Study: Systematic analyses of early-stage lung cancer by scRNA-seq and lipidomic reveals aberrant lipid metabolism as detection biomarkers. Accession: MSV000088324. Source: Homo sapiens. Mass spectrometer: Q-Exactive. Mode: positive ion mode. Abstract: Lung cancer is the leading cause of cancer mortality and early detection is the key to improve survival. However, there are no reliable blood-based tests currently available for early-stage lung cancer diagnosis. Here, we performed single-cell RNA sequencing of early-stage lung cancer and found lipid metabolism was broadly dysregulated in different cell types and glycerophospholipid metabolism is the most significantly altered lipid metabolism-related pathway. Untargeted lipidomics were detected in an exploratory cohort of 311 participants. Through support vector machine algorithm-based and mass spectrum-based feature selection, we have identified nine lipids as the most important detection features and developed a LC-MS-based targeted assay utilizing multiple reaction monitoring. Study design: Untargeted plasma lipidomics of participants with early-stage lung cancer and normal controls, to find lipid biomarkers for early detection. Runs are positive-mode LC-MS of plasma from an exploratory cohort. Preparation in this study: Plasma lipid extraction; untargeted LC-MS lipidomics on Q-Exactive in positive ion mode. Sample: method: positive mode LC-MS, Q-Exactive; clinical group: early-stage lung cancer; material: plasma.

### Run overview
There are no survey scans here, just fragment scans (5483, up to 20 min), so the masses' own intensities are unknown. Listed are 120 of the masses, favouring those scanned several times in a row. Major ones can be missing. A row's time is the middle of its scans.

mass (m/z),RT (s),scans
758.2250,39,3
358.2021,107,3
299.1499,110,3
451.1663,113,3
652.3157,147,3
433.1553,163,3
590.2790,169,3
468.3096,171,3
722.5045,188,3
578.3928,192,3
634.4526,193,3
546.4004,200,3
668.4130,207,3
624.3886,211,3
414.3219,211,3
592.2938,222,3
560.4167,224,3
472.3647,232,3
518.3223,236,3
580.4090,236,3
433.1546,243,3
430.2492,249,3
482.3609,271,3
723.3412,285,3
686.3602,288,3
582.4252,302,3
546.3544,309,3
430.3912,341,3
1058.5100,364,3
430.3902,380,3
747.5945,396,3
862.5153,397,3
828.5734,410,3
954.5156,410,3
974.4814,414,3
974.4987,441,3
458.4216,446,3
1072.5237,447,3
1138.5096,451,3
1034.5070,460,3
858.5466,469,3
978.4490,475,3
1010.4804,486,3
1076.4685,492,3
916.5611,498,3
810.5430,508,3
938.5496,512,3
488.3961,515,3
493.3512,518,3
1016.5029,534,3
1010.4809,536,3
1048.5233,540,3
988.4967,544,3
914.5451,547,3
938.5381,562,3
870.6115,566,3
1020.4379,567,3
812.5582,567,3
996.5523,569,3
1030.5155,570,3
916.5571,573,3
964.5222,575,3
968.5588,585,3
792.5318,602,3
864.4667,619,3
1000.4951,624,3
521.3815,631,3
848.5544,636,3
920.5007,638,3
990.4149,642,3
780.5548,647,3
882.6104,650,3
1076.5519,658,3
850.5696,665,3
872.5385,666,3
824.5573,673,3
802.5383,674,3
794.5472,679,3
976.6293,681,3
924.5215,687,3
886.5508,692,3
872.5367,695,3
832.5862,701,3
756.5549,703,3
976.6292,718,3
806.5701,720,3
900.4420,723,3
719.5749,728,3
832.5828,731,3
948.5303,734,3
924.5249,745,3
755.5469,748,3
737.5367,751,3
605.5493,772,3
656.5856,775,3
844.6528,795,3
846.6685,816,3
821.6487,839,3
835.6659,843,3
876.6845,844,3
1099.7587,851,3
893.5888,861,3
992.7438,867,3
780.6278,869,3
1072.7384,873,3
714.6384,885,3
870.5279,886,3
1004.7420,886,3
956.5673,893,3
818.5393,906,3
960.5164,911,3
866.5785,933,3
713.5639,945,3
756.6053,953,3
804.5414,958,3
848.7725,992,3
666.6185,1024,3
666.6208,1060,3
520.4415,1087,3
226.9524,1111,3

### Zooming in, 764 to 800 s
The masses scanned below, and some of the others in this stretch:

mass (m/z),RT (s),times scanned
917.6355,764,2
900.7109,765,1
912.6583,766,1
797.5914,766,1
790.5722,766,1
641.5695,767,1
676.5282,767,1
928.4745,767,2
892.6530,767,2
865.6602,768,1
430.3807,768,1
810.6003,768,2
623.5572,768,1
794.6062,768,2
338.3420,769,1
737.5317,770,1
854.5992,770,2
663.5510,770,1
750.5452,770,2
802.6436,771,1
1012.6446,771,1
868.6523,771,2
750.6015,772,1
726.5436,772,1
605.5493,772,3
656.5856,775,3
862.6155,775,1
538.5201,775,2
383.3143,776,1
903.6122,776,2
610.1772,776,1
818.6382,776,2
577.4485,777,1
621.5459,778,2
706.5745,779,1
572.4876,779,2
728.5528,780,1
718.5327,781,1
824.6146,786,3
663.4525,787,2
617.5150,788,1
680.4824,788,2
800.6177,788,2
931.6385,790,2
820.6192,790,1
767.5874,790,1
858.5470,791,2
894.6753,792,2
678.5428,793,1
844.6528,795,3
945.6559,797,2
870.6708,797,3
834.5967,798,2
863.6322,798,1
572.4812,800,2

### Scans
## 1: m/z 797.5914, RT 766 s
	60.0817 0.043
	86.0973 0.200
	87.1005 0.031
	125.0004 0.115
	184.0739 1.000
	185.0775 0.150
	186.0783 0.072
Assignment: Ion formula probably C45H83NO8P+.

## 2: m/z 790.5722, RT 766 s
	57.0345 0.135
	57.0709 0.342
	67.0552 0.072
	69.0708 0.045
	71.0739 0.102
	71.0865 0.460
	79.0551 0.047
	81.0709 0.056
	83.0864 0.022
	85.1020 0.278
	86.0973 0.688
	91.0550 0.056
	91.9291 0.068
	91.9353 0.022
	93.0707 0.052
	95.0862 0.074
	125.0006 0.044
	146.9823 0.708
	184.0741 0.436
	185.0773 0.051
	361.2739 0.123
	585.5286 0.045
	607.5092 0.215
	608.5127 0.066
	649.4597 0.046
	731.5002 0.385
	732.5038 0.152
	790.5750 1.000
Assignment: A weak lead: PC O-36:4, C44H82NO7P, [M+Na]+. (p = 0.55).
Assigned peaks:
  57.0345 C3H5O+
  57.0709 C4H9+
  67.0552 C5H7+
  69.0708 C5H9+
  71.0865 C5H11+
  79.0551 C6H7+
  81.0709 C6H9+
  85.1020 C6H13+
  86.0973 C5H12N+
  91.0550 C7H7+
  93.0707 C7H9+
  95.0862 C7H11+
  146.9823 C2H5NaO4P+
  731.5002 C41H73NaO7P+ loss of C3H9N
  790.5750 precursor

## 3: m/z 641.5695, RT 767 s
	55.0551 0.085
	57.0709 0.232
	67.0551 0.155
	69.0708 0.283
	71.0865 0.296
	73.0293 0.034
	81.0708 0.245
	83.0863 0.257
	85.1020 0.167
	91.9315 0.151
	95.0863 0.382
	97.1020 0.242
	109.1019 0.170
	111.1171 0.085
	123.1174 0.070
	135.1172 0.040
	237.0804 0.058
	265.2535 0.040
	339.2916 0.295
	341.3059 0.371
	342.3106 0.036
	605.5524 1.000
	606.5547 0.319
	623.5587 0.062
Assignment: Ion formula probably C39H77O6+.
Assigned peaks:
  55.0551 C4H7+
  57.0709 C4H9+
  67.0551 C5H7+
  69.0708 C5H9+
  71.0865 C5H11+
  81.0708 C6H9+
  83.0863 C6H11+
  85.1020 C6H13+
  95.0863 C7H11+
  97.1020 C7H13+
  109.1019 C8H13+
  111.1171 C8H15+
  123.1174 C9H15+
  265.2535 C18H33O+
  339.2916 C21H39O3+
  341.3059 C21H41O3+
  605.5524 C39H73O4+ loss of 2 H2O

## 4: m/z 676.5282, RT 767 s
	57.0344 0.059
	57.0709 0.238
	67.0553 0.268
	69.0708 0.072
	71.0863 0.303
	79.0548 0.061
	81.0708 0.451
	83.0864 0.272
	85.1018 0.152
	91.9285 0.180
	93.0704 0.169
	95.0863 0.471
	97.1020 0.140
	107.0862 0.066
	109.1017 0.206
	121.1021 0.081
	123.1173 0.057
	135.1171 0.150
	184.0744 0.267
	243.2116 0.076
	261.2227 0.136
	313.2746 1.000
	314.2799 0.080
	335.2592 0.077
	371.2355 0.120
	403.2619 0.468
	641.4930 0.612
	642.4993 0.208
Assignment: Mass differences fit H2O + NH3 to 641.4930. Tentative formulas, best first: C37H75NO7P+ 0.71. The first would be C37H74NO7P as [M+H]+. If C37H75NO7P+: peaks explained: 641.4930 C37H70O6P+, 403.2619 C21H40O5P+, 371.2355 C20H36O4P+, 335.2592 C21H35O3+, 313.2746 C19H37O3+, 261.2227 C18H29O+, 243.2116 C18H27+, 135.1171 C10H15+, 123.1173 C9H15+, 121.1021 C9H13+, 109.1017 C8H13+, 107.0862 C8H11+, 97.1020 C7H13+, 95.0863 C7H11+, 93.0704 C7H9+, 85.1018 C6H13+, 83.0864 C6H11+, 81.0708 C6H9+, 79.0548 C6H7+, 71.0863 C5H11+, 69.0708 C5H9+, 67.0553 C5H7+, 57.0709 C4H9+, 57.0344 C3H5O+. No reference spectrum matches.

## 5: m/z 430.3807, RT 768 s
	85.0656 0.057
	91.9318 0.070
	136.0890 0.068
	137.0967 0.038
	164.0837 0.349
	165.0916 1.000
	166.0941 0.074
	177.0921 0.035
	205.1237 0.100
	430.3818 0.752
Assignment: Tentative formulas, best first: C27H48N3O+ 0.25. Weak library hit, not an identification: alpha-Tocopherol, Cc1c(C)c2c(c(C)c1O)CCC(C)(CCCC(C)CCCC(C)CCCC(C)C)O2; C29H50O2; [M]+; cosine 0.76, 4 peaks.

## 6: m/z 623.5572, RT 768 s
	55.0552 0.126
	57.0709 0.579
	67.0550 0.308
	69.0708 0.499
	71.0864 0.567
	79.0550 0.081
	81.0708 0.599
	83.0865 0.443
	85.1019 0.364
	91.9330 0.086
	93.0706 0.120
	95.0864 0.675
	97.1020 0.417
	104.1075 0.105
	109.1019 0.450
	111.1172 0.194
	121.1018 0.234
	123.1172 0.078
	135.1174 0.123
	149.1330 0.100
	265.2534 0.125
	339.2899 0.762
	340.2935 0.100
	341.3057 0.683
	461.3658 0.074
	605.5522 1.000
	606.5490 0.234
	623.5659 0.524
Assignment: C39H75O5+; most likely C39H74O5 as [M+H]+. No structure assigned. (p = 0.84). Likely class: Glycerolipids.
Assigned peaks:
  55.0552 C4H7+
  57.0709 C4H9+
  67.0550 C5H7+
  69.0708 C5H9+
  71.0864 C5H11+
  79.0550 C6H7+
  81.0708 C6H9+
  83.0865 C6H11+
  85.1019 C6H13+
  93.0706 C7H9+
  95.0864 C7H11+
  97.1020 C7H13+
  109.1019 C8H13+
  111.1172 C8H15+
  121.1018 C9H13+
  123.1172 C9H15+
  135.1174 C10H15+
  149.1330 C11H17+
  265.2534 C18H33O+
  339.2899 C21H39O3+
  341.3057 C21H41O3+
  605.5522 C39H73O4+ loss of H2O
  623.5659 precursor

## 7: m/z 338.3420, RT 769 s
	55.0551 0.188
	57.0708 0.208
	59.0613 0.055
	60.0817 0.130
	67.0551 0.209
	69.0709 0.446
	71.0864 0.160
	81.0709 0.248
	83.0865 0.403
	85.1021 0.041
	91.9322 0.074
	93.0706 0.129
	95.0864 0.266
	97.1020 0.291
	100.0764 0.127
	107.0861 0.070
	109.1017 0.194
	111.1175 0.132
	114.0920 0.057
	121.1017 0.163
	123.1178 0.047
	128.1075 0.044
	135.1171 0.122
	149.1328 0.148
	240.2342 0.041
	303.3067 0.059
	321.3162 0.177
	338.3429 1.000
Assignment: C22H44NO+; most likely C22H43NO as [M+H]+. No structure assigned. (p = 0.91). Likely class: Fatty Acyls.
Assigned peaks:
  55.0551 C4H7+
  57.0708 C4H9+
  60.0817 C3H10N+
  67.0551 C5H7+
  69.0709 C5H9+
  71.0864 C5H11+
  81.0709 C6H9+
  83.0865 C6H11+
  85.1021 C6H13+
  93.0706 C7H9+
  95.0864 C7H11+
  97.1020 C7H13+
  100.0764 C5H10NO+
  107.0861 C8H11+
  109.1017 C8H13+
  111.1175 C8H15+
  114.0920 C6H12NO+
  121.1017 C9H13+
  123.1178 C9H15+
  128.1075 C7H14NO+
  135.1171 C10H15+
  149.1328 C11H17+
  240.2342 C15H30NO+ loss of C7H14
  303.3067 C22H39+ loss of H2O + NH3
  321.3162 C22H41O+ loss of NH3
  338.3429 precursor

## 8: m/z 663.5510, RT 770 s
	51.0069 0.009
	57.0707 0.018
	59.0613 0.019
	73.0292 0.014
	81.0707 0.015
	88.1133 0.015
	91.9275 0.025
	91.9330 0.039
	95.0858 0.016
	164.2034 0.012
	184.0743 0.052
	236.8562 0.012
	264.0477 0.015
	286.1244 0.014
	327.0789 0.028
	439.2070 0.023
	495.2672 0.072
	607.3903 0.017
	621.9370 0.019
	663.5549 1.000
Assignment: By mass alone: 95.0858 C7H11+, 88.1133 C5H14N+, 81.0707 C6H9+, 73.0292 C3H5O2+, 59.0613 C2H7N2+, 57.0707 C4H9+. Formula: undetermined. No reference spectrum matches.

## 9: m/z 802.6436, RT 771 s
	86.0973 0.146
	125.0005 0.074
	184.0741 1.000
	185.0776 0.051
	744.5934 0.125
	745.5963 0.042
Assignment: A weak lead: SM 39:3;O3, C44H85N2O7P, [M+NH4]+. (p = 0.61).
Assigned peaks:
  86.0973 C5H12N+
  125.0005 C2H6O4P+
  744.5934 C42H83NO7P+ loss of C2H6N2

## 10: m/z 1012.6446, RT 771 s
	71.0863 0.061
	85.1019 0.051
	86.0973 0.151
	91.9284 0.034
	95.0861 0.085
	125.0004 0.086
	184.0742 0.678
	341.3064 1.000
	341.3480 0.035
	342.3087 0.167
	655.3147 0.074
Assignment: By mass alone: 95.0861 C7H11+, 86.0973 C5H12N+, 85.1019 C6H13+, 71.0863 C5H11+. Formula: undetermined. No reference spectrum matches.

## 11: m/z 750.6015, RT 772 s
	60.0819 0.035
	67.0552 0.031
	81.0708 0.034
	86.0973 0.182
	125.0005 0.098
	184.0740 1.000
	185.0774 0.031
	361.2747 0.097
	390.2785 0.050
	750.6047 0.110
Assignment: Tentative formulas, best first: C41H85NO8P+ 0.64. The first would be C41H84NO8P as [M+H]+. If C41H85NO8P+: assigned product ions: 390.2785 C20H41NO4P+, 361.2747 C23H37O3+, 125.0005 C2H6O4P+, 86.0973 C5H12N+. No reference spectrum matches.

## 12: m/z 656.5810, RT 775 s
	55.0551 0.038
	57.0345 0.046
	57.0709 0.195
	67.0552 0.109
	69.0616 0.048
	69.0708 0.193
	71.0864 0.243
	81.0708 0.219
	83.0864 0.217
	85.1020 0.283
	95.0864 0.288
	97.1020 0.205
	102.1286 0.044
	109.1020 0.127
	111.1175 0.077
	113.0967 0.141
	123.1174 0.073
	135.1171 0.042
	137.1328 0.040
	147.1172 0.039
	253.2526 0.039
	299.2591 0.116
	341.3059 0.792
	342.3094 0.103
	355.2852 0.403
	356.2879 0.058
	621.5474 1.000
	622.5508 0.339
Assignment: Ion formula probably C39H78NO6+.
Assigned peaks:
  57.0345 C3H5O+
  57.0709 C4H9+
  67.0552 C5H7+
  69.0708 C5H9+
  71.0864 C5H11+
  81.0708 C6H9+
  83.0864 C6H11+
  85.1020 C6H13+
  95.0864 C7H11+
  97.1020 C7H13+
  109.1020 C8H13+
  111.1175 C8H15+
  113.0967 C7H13O+
  123.1174 C9H15+
  135.1171 C10H15+
  299.2591 C18H35O3+
  341.3059 C21H41O3+
  355.2852 C21H39O4+
  621.5474 C39H73O5+ loss of H2O + NH3

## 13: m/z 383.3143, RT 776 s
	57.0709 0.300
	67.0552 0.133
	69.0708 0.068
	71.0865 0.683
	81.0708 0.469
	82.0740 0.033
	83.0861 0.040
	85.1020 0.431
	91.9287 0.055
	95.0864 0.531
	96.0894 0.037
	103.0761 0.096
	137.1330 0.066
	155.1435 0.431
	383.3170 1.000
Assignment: Ion formula probably C23H43O4+.
Assigned peaks:
  57.0709 C4H9+
  67.0552 C5H7+
  69.0708 C5H9+
  71.0865 C5H11+
  81.0708 C6H9+
  83.0861 C6H11+
  85.1020 C6H13+
  95.0864 C7H11+
  103.0761 C5H11O2+
  137.1330 C10H17+
  155.1435 C10H19O+
  383.3170 precursor

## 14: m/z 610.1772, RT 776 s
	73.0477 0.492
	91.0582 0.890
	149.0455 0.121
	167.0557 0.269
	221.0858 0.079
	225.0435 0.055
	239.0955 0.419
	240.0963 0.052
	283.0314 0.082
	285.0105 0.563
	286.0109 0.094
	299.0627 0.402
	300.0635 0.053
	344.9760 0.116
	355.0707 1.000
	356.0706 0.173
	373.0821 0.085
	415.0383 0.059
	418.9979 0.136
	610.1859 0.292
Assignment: Reads as siloxane background ion. (p = 0.95)

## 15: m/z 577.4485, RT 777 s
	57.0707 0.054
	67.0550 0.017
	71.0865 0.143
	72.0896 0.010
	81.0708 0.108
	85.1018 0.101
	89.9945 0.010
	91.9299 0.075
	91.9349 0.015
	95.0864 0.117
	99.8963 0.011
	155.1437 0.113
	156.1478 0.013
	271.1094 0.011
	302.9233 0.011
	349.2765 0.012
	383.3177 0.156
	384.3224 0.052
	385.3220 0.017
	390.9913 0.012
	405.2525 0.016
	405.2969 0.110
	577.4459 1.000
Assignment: Ion formula probably C33H62NaO6+.
Assigned peaks:
  57.0707 C4H9+
  67.0550 C5H7+
  71.0865 C5H11+
  81.0708 C6H9+
  85.1018 C6H13+
  95.0864 C7H11+
  155.1437 C10H19O+
  349.2765 C22H37O3+
  577.4459 precursor

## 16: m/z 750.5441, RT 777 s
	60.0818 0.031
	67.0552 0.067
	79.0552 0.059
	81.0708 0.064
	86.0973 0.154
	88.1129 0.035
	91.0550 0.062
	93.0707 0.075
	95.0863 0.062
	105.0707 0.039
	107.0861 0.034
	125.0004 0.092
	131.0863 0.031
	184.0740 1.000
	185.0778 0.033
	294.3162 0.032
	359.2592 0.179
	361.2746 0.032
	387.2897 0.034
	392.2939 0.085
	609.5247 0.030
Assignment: Ion formula probably C43H77NO7P+. (p = 0.82).
Assigned peaks:
  67.0552 C5H7+
  79.0552 C6H7+
  81.0708 C6H9+
  86.0973 C5H12N+
  91.0550 C7H7+
  93.0707 C7H9+
  95.0863 C7H11+
  125.0004 C2H6O4P+
  359.2592 C23H35O3+
  392.2939 C20H43NO4P+

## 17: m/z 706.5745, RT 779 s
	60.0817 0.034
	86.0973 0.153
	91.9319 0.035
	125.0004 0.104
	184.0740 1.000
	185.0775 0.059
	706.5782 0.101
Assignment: Level 3: PC O-31:0 | C39H80NO7P | [M+H]+.
Assigned peaks:
  86.0973 C5H12N+
  125.0004 C2H6O4P+
  706.5782 precursor

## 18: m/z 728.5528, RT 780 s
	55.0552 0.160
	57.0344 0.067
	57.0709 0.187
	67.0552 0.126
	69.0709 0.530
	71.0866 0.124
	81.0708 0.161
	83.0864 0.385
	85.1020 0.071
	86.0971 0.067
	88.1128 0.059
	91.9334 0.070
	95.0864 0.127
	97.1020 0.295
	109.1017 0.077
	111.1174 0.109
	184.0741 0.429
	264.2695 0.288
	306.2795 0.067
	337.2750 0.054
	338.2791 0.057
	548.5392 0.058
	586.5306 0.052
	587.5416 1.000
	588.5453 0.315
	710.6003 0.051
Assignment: Elutes with scan 17, and the two masses fit one molecule, C39H80NO7P, as [M+H]+ there and [M+Na]+ here. So this ion is probably C39H80NNaO7P+.
Assigned peaks:
  55.0552 C4H7+
  57.0344 C3H5O+
  57.0709 C4H9+
  67.0552 C5H7+
  69.0709 C5H9+
  71.0866 C5H11+
  81.0708 C6H9+
  83.0864 C6H11+
  85.1020 C6H13+
  86.0971 C5H12N+
  88.1128 C5H14N+
  95.0864 C7H11+
  97.1020 C7H13+
  109.1017 C8H13+
  111.1174 C8H15+
  587.5416 C37H72NaO3+

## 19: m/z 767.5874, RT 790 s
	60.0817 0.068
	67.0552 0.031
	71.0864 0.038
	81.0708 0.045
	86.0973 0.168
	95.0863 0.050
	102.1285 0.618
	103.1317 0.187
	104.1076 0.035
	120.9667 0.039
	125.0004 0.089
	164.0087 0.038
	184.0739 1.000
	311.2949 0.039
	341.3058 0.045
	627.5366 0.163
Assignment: By mass alone: 102.1285 C6H16N+, 86.0973 C5H12N+, 60.0817 C3H10N+. Formula: undetermined. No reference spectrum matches.

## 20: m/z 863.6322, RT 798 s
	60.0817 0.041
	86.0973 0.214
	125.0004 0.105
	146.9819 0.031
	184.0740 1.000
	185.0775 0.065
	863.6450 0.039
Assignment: Probably PC 42:6, C50H88NO8P, as [M+H]+. What was isolated is the M+1 isotope of that ion. (p = 0.73)

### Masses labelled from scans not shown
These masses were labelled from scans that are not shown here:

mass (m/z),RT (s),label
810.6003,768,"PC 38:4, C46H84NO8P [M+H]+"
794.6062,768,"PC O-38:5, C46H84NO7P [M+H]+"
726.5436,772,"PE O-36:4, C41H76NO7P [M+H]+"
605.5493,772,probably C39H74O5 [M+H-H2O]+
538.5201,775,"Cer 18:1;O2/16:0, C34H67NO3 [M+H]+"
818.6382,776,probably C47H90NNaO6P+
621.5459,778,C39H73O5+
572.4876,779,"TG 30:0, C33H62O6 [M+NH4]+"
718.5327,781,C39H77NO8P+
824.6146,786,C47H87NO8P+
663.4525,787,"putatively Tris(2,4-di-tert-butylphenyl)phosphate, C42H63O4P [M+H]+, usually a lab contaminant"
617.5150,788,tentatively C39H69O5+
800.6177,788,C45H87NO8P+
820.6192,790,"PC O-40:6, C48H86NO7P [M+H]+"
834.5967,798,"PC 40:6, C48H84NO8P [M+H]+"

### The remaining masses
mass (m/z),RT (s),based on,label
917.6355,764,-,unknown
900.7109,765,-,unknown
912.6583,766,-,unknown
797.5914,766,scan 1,perhaps an isotope peak of C45H83NO8P+
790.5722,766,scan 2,"tentatively PC O-36:4, C44H82NO7P [M+Na]+"
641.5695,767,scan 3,tentatively C39H77O6+
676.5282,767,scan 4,unknown
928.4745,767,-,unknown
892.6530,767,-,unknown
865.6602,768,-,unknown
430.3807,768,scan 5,unknown
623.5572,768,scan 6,probably C39H74O5 [M+H]+
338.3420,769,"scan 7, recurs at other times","probably C22H43NO [M+H]+ (perhaps background, or a peak's tail)"
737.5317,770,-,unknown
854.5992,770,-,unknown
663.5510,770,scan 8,unknown
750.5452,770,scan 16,tentatively C43H77NO7P+
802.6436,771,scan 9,"tentatively SM 39:3;O3, C44H85N2O7P [M+NH4]+"
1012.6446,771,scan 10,unknown
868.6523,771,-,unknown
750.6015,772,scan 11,unknown
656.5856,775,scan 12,tentatively C39H78NO6+
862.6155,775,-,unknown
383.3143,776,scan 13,tentatively C23H43O4+
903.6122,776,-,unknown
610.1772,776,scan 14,probably a siloxane background ion
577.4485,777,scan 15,tentatively C33H62NaO6+
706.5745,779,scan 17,"PC O-31:0, C39H80NO7P [M+H]+"
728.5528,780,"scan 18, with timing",probably [M+Na]+ of the molecule that gives 706.5745 (PC O-31:0)
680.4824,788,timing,"probably [M+NH4]+ of the molecule that gives 663.4525 (putatively Tris(2,4-di-tert-butylphenyl)phosphate), usually a lab contaminant"
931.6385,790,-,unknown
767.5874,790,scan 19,unknown
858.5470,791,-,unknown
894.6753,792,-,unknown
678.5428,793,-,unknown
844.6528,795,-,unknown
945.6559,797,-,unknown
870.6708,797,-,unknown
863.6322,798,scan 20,perhaps an isotope peak of C50H89NO8P+
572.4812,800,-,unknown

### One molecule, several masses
- At 779 s, 2 masses probably come from one molecule, PC O-31:0 (C39H80NO7P): 706.5745 [M+H]+ and 728.5528 [M+Na]+.
- At 787 s, 2 masses probably come from one molecule, putatively Tris(2,4-di-tert-butylphenyl)phosphate (C42H63O4P), usually a lab contaminant: 663.4525 [M+H]+ and 680.4824 [M+NH4]+.